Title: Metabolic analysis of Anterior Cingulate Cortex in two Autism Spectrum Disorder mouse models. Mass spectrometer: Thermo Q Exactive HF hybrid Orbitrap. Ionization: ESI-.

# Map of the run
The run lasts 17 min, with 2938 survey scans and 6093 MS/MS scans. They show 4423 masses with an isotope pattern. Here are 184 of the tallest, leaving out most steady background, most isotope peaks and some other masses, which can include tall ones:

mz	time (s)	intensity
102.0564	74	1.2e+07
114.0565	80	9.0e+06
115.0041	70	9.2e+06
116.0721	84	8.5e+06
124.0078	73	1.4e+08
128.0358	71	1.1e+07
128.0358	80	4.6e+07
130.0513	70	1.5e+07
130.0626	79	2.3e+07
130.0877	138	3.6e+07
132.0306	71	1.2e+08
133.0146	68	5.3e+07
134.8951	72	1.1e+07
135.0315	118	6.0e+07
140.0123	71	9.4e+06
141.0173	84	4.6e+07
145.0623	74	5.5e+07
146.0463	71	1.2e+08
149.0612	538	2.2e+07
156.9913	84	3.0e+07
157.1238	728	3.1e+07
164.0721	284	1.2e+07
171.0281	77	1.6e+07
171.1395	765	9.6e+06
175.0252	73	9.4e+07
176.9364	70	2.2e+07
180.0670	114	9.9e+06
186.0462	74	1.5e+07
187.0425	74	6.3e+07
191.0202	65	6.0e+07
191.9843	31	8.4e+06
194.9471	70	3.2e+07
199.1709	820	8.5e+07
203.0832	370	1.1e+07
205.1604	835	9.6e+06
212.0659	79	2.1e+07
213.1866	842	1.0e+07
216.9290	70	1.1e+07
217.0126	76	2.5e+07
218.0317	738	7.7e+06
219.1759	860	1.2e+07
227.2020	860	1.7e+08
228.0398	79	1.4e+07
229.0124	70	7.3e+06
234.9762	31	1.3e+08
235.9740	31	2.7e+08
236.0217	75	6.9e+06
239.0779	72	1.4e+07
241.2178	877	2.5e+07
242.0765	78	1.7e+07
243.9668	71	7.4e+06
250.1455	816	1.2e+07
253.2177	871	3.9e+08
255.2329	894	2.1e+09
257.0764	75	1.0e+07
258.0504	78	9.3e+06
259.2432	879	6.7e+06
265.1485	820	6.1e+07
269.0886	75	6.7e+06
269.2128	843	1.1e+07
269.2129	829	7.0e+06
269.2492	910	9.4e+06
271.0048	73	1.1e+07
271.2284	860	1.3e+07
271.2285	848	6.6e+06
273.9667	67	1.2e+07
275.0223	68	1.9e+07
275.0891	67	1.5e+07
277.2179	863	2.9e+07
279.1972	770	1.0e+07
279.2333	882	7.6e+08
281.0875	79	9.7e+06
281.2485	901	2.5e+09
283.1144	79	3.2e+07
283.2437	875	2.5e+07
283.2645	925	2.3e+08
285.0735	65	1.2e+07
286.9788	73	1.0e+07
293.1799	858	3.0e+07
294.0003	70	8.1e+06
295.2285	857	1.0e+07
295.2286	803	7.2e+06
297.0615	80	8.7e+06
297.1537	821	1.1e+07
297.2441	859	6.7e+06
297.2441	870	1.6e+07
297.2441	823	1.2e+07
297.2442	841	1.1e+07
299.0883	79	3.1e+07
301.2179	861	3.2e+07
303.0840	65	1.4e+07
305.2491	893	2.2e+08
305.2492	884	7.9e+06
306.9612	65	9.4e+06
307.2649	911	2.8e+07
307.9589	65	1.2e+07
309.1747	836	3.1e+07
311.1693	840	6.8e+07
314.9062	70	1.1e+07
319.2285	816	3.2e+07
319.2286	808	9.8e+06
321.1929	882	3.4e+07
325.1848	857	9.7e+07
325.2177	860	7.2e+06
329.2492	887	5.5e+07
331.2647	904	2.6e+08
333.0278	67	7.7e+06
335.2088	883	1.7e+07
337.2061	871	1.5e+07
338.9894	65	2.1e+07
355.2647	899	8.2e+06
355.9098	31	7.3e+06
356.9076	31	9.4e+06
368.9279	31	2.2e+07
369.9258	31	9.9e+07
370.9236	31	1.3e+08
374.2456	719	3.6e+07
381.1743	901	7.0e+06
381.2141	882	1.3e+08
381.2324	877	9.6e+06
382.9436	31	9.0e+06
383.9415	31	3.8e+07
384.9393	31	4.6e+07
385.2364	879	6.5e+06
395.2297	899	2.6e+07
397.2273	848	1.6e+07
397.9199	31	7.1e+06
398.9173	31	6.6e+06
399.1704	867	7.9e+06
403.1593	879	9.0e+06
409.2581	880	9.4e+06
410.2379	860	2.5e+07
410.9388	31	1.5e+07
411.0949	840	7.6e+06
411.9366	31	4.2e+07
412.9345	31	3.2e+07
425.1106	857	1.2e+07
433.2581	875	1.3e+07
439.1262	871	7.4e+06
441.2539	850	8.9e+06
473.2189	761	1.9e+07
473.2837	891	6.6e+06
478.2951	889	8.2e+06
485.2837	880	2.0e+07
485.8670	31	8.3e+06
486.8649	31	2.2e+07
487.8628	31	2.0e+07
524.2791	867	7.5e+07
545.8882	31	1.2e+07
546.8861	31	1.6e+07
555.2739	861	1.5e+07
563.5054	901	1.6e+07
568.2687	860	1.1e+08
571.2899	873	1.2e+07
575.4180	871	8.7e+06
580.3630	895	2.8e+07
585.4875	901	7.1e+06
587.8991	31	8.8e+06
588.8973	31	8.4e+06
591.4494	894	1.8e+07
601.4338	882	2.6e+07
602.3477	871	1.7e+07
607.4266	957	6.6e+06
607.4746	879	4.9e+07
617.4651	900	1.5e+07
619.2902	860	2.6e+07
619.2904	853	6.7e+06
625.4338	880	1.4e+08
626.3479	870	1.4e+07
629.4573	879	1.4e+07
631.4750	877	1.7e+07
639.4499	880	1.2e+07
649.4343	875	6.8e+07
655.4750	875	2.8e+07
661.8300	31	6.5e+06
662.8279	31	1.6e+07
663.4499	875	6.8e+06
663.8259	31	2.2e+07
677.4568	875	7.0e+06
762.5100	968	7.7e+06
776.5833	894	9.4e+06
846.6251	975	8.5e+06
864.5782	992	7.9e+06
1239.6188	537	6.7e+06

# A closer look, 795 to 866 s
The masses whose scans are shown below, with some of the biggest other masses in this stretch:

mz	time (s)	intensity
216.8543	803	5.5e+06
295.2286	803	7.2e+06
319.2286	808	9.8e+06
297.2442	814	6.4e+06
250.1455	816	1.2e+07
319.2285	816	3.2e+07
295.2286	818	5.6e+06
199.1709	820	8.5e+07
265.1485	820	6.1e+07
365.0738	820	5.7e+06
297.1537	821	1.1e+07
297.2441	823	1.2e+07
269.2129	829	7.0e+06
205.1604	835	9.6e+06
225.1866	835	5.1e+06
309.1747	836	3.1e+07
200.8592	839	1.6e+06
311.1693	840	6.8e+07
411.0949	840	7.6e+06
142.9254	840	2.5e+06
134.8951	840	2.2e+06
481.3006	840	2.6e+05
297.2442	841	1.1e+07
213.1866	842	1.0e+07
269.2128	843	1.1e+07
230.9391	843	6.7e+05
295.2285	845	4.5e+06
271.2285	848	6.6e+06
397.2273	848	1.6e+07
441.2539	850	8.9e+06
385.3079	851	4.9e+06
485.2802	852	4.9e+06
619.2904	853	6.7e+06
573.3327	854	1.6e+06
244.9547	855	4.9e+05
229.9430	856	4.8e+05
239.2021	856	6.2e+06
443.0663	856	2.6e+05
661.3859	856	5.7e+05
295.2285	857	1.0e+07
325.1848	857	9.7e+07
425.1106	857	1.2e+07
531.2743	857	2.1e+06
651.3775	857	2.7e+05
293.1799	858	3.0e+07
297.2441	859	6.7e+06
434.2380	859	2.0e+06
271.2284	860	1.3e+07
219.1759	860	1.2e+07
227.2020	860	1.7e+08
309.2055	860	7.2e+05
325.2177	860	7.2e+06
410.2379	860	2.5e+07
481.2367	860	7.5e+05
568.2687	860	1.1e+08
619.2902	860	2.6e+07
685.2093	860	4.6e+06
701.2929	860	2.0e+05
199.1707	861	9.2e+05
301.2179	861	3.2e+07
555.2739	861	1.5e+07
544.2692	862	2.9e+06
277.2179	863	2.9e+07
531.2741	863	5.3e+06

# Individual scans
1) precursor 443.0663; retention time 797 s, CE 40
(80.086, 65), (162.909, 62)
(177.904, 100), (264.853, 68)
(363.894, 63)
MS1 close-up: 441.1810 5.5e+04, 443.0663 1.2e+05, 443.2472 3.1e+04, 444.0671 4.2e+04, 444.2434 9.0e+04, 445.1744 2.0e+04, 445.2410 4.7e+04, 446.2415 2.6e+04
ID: Reads as inorganic or metal-containing ion. (p = 0.65)

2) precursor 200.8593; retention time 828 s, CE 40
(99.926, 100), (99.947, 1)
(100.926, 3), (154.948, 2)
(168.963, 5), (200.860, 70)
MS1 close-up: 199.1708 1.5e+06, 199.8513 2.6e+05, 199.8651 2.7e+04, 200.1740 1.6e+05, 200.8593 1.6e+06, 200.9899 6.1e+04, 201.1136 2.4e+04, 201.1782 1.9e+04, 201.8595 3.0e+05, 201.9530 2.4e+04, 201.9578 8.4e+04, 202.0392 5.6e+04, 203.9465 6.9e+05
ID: Reads as inorganic or metal-containing ion. A better scan would help confirm this. (p = 0.78)

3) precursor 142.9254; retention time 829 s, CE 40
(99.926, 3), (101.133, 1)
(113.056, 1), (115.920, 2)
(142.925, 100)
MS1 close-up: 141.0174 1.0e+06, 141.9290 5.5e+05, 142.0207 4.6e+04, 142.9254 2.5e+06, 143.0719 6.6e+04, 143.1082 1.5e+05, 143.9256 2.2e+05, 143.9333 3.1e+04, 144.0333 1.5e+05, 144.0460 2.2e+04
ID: Best ion formula, uncertain: C3BrN2-.

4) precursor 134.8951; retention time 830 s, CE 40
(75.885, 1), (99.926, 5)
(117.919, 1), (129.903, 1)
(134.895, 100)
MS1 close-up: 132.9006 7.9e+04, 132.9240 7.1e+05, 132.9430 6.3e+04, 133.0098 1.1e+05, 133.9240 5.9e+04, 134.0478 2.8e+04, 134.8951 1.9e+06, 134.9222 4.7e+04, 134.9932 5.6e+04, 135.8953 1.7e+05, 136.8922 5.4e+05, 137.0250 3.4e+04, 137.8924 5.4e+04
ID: Reads as inorganic or metal-containing ion. (p = 0.65)

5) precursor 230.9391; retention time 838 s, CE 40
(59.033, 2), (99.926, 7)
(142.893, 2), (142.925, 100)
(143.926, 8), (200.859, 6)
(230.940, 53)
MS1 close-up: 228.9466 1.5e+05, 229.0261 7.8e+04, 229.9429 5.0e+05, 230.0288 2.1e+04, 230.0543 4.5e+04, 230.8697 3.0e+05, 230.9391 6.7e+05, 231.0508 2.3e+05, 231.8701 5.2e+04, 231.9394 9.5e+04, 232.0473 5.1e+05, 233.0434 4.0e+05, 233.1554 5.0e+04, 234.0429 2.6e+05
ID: Reads as inorganic or metal-containing ion. (p = 0.80)

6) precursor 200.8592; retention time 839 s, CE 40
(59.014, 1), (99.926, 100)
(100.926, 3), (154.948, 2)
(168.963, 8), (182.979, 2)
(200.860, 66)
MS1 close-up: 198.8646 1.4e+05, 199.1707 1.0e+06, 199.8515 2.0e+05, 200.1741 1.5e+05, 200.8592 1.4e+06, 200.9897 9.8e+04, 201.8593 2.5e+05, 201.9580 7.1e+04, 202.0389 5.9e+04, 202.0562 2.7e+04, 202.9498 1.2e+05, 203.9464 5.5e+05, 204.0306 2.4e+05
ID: Reads as inorganic or metal-containing ion. (p = 0.80)

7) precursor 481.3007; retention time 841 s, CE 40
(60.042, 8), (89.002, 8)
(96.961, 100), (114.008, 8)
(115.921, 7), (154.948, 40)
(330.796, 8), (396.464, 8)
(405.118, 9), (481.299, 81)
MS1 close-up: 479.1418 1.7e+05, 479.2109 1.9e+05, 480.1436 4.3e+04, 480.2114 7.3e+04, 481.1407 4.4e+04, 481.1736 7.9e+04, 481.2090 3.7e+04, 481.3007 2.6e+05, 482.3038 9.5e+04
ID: C27H45O5S-; most likely C27H46O5S as [M-H]-. No structure assigned. (p = 0.85). Class: Steroids and steroid derivatives.
Annotated peaks: 481.299 C27H45O5S- (precursor) | 96.961 HO4S-
Structure candidates for C27H46O5S [M-H]-, most likely first: larsucosterol, CC(CCCC(C)(C)O)C1CCC2C3CC=C4CC(OS(=O)(=O)O)CCC4(C)C3CCC12C (0.41) | hydroxycholesterol 3-sulfate, CC(C)C(O)CCC(C)C1CCC2C3CC=C4CC(OS(=O)(=O)O)CCC4(C)C3CCC12C (0.07) | hydroxycholesterol 24-sulfate, CC(C)C(CCC(C)C1CCC2C3CC=C4CC(O)CCC4(C)C3CCC12C)OS(=O)(=O)O (0.05) | CC(C)CCCC(C)C1CCC2C3CC4OC45CC(OS(=O)(=O)O)CCC5(C)C3CCC12C (0.03) | not listed (0.44)

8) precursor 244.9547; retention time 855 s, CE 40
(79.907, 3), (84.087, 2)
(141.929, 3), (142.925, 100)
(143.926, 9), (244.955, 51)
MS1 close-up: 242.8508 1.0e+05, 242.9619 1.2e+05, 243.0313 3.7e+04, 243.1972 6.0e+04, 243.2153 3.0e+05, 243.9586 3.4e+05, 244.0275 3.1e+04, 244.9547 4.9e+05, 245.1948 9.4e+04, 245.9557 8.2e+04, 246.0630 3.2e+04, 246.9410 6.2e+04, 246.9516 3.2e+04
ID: Reads as inorganic or metal-containing ion. A better scan would help confirm this. (p = 0.78)

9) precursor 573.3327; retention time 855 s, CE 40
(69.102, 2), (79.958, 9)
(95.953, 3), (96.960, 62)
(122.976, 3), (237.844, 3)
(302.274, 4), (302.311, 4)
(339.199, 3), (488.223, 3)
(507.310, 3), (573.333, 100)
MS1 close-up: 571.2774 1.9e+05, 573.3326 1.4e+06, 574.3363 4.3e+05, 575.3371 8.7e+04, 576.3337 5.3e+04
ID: C26H53O11S-; most likely C26H54O11S as [M-H]-. No structure assigned. (p = 0.82). Class: Organic sulfuric acids and derivatives.
Annotated peaks: 573.333 C26H53O11S- (precursor) | 122.976 C2H3O4S- | 96.960 HO4S-
Structure candidates for C26H54O11S [M-H]-, most likely first: CCCCCCCCCCCCOCCOCCOCCOCCOCCOCCOCCOS(=O)(=O)O (0.46) | not listed (0.54)

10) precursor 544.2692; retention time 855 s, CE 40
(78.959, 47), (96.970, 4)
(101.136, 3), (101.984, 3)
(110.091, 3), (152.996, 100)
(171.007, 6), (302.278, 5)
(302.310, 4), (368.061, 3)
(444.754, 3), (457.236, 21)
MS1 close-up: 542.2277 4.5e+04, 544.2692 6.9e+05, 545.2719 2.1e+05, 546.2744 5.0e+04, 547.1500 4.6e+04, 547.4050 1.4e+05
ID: Composition C26H43NO9P-; not identified further. (p = 1.00). Class: Glycerophospholipids.
Annotated peaks: 171.007 C3H8O6P- | 152.996 C3H6O5P- | 78.959 O3P-

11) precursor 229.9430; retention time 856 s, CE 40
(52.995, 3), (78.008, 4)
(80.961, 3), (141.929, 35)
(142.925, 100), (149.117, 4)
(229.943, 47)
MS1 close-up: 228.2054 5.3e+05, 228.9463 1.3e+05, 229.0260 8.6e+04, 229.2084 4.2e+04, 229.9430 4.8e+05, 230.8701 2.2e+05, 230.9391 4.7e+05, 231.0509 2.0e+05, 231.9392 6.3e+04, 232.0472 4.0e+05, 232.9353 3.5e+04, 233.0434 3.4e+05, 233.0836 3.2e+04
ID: Reads as inorganic or metal-containing ion. (p = 0.65)

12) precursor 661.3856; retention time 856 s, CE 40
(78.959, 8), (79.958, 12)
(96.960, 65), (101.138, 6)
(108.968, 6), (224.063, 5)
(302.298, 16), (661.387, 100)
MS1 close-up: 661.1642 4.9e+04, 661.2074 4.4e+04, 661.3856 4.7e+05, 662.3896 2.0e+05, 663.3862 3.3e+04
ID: C30H61O13S-; most likely C30H62O13S as [M-H]-. No structure assigned. A better scan would help confirm this. (p = 0.80).
Annotated peaks: 661.387 C30H61O13S- (precursor) | 302.298 C22H38-• | 96.960 HO4S-
Structure candidates for C30H62O13S [M-H]-, most likely first: CCCCCCCCCCCCOCCOCCOCCOCCOCCOCCOCCOCCOCCOS(=O)(=O)O (0.34) | not listed (0.66)

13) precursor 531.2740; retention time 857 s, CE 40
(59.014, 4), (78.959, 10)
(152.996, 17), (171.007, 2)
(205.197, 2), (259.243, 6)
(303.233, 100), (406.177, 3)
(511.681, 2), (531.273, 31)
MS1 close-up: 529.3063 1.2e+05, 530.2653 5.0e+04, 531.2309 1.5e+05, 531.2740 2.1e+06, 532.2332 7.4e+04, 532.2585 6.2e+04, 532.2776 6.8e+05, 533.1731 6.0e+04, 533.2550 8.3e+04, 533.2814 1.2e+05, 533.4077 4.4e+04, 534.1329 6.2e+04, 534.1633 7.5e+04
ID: Tentatively the lipid LPG 20:4 (C26H45O9P, [M-H]-). (p = 0.56).
Annotated peaks: 531.273 C26H44O9P- (precursor) | 303.233 C20H31O2- | 259.243 C19H31- | 152.996 C3H6O5P- | 78.959 O3P-

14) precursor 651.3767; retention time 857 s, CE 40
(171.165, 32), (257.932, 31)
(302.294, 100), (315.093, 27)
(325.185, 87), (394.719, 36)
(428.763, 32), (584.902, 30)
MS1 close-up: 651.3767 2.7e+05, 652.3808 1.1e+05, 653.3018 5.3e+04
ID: Best ion formula, uncertain: C36H59O6S2-. This ion alone may not settle the call. Much of the strong signal is not assigned to this ion.

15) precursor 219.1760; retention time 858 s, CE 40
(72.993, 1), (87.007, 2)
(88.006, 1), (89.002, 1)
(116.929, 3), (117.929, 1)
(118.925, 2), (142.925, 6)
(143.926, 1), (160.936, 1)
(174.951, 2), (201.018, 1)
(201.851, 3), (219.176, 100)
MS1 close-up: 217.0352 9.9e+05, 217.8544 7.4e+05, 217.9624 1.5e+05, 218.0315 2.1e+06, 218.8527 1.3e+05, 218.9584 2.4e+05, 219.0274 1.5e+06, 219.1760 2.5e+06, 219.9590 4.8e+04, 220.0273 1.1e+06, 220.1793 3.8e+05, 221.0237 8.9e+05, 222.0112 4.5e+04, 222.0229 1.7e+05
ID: Composition C15H23O-; not identified further.

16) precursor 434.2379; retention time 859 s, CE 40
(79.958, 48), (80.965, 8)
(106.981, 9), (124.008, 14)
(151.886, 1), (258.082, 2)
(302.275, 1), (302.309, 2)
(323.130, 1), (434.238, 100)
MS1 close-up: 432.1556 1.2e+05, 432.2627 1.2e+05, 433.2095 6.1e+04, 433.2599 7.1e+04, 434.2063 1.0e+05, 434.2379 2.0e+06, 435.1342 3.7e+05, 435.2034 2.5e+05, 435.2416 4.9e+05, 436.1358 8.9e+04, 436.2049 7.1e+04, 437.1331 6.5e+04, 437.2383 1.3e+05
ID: Tentatively the lipid FA 22:6 amide of taurine (C24H37NO4S, [M-H]-). (p = 0.78).
Annotated peaks: 434.238 C24H36NO4S- (precursor) | 124.008 C2H6NO3S- | 106.981 C2H3O3S- | 80.965 HO3S-

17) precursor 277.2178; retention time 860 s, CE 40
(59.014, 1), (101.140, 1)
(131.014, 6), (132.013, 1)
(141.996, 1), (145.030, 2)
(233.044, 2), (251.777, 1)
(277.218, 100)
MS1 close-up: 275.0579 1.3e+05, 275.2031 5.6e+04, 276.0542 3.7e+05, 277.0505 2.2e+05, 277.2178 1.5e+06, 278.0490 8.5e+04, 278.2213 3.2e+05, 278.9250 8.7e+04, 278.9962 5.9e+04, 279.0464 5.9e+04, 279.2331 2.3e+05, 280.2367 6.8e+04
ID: Best ion formula, uncertain: C18H29O2-.

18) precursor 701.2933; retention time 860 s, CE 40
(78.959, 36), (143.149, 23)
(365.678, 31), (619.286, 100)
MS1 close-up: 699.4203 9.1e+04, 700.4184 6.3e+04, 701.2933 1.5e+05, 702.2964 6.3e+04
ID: Best ion formula, uncertain: C37H50O9PS-. (p = 0.51).
Annotated peaks: 78.959 O3P-

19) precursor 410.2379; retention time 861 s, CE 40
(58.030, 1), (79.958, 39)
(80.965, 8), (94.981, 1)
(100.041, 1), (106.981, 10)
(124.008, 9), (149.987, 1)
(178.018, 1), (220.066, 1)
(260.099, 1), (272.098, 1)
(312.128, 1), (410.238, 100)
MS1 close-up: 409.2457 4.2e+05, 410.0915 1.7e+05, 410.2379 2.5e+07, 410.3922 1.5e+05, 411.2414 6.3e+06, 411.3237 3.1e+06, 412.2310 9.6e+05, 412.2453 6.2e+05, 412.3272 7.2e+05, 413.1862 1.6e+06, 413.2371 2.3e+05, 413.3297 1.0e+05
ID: Tentatively the lipid FA 20:4 amide of taurine (C22H37NO4S, [M-H]-). (p = 0.51).
Annotated peaks: 410.238 C22H36NO4S- (precursor) | 124.008 C2H6NO3S- | 106.981 C2H3O3S- | 80.965 HO3S-

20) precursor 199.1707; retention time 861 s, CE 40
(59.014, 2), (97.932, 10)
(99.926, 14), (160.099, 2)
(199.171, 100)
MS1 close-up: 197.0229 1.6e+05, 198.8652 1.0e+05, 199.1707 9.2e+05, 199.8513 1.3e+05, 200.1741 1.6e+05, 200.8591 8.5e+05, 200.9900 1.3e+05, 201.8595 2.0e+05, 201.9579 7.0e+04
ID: C12H23O2-; most likely C12H24O2 as [M-H]-. No structure assigned.

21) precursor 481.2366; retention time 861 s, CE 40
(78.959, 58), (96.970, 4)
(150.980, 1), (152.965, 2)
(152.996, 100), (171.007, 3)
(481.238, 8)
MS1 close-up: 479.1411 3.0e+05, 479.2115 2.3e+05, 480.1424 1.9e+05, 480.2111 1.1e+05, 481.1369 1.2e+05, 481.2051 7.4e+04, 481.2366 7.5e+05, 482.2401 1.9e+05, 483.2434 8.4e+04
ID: C25H38O7P-; most likely C25H39O7P as [M-H]-. No structure assigned. (p = 0.95). Class: Glycerophospholipids.
Annotated peaks: 481.238 C25H38O7P- (precursor) | 152.996 C3H6O5P- | 96.970 H2O4P- | 78.959 O3P-

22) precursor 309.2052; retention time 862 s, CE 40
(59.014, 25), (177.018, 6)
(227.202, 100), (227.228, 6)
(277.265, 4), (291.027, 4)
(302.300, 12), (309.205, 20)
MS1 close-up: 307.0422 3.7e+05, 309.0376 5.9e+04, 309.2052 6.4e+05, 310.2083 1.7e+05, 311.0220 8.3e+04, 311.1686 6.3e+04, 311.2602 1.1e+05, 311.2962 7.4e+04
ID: C16H30NaO4-; most likely C15H30O2 as [M-H+HCOONa]-. No structure assigned. This ion alone may not settle the call. (p = 0.87).
Annotated peaks: 309.205 C16H30NaO4- (precursor) | 227.202 C14H27O2- (loss of C2H3NaO2) | 59.014 C2H3O2-

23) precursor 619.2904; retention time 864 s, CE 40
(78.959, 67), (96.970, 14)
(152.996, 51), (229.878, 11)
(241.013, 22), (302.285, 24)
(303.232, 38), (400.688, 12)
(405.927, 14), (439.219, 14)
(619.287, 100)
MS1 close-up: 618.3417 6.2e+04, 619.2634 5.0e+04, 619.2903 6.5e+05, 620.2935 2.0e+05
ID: [M-H]- of LPI 20:4, C29H49O12P (rule-based lipid annotation).
Annotated peaks: 619.287 C29H48O12P- (precursor) | 241.013 C6H10O8P- | 152.996 C3H6O5P- | 96.970 H2O4P- | 78.959 O3P-

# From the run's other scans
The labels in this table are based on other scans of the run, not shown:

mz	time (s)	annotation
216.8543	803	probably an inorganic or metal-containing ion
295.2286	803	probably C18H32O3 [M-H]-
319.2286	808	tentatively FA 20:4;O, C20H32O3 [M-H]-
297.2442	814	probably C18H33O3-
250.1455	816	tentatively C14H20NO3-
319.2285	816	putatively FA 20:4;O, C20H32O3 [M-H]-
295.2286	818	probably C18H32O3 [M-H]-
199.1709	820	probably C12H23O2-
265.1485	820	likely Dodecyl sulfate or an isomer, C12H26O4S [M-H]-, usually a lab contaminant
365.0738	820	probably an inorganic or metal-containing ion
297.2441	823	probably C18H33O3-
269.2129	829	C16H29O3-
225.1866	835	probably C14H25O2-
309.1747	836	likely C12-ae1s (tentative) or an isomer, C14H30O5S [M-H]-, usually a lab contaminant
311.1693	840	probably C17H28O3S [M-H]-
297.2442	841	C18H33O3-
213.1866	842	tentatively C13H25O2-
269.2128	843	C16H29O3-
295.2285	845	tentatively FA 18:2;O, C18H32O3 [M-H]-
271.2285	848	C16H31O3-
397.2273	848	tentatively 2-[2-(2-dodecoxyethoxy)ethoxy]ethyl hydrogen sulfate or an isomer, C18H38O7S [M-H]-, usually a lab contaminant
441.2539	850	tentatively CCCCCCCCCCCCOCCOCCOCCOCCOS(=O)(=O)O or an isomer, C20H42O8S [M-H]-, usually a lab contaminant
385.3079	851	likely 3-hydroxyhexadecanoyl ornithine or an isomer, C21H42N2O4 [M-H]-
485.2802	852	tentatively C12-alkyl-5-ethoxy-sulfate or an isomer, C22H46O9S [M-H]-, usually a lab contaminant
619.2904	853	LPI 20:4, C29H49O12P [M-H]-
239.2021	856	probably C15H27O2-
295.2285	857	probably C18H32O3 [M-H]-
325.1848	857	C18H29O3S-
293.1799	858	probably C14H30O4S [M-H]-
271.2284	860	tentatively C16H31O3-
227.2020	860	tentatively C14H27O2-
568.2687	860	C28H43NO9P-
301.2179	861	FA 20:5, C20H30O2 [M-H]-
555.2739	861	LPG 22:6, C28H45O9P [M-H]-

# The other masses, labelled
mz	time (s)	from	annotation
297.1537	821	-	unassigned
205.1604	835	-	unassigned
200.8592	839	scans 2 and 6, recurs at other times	probably an inorganic or metal-containing ion (perhaps background, or a peak's tail)
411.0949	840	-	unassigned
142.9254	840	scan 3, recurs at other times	tentatively C3BrN2- (perhaps background, or a peak's tail)
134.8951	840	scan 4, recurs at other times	probably an inorganic or metal-containing ion (perhaps background, or a peak's tail)
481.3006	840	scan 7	probably C27H46O5S [M-H]-
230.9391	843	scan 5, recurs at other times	probably an inorganic or metal-containing ion (perhaps background, or a peak's tail)
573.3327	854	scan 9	probably C26H54O11S [M-H]-
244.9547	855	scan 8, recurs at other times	probably an inorganic or metal-containing ion (perhaps background, or a peak's tail)
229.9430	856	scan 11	probably an inorganic or metal-containing ion
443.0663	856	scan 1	probably an inorganic or metal-containing ion
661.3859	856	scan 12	probably C30H62O13S [M-H]-
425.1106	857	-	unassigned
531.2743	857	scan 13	tentatively LPG 20:4, C26H45O9P [M-H]-
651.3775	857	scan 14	tentatively C36H59O6S2- (the spectrum may be mixed)
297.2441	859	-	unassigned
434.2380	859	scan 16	tentatively FA 22:6 amide of taurine, C24H37NO4S [M-H]-
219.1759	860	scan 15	probably C15H23O-
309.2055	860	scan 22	probably C15H30O2 [M-H+HCOONa]-
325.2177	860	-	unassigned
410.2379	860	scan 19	tentatively FA 20:4 amide of taurine, C22H37NO4S [M-H]-
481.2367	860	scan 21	probably C25H39O7P [M-H]-
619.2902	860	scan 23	LPI 20:4, C29H49O12P [M-H]-
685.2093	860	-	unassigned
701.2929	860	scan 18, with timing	tentatively C37H50O9PS-, though it may just be [M-H+CH3COONa]- of the molecule that gives 619.2902 (LPI 20:4)
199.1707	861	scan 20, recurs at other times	probably C12H24O2 [M-H]- (perhaps background, or a peak's tail)
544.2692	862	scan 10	C26H43NO9P-
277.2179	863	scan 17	tentatively C18H29O2-
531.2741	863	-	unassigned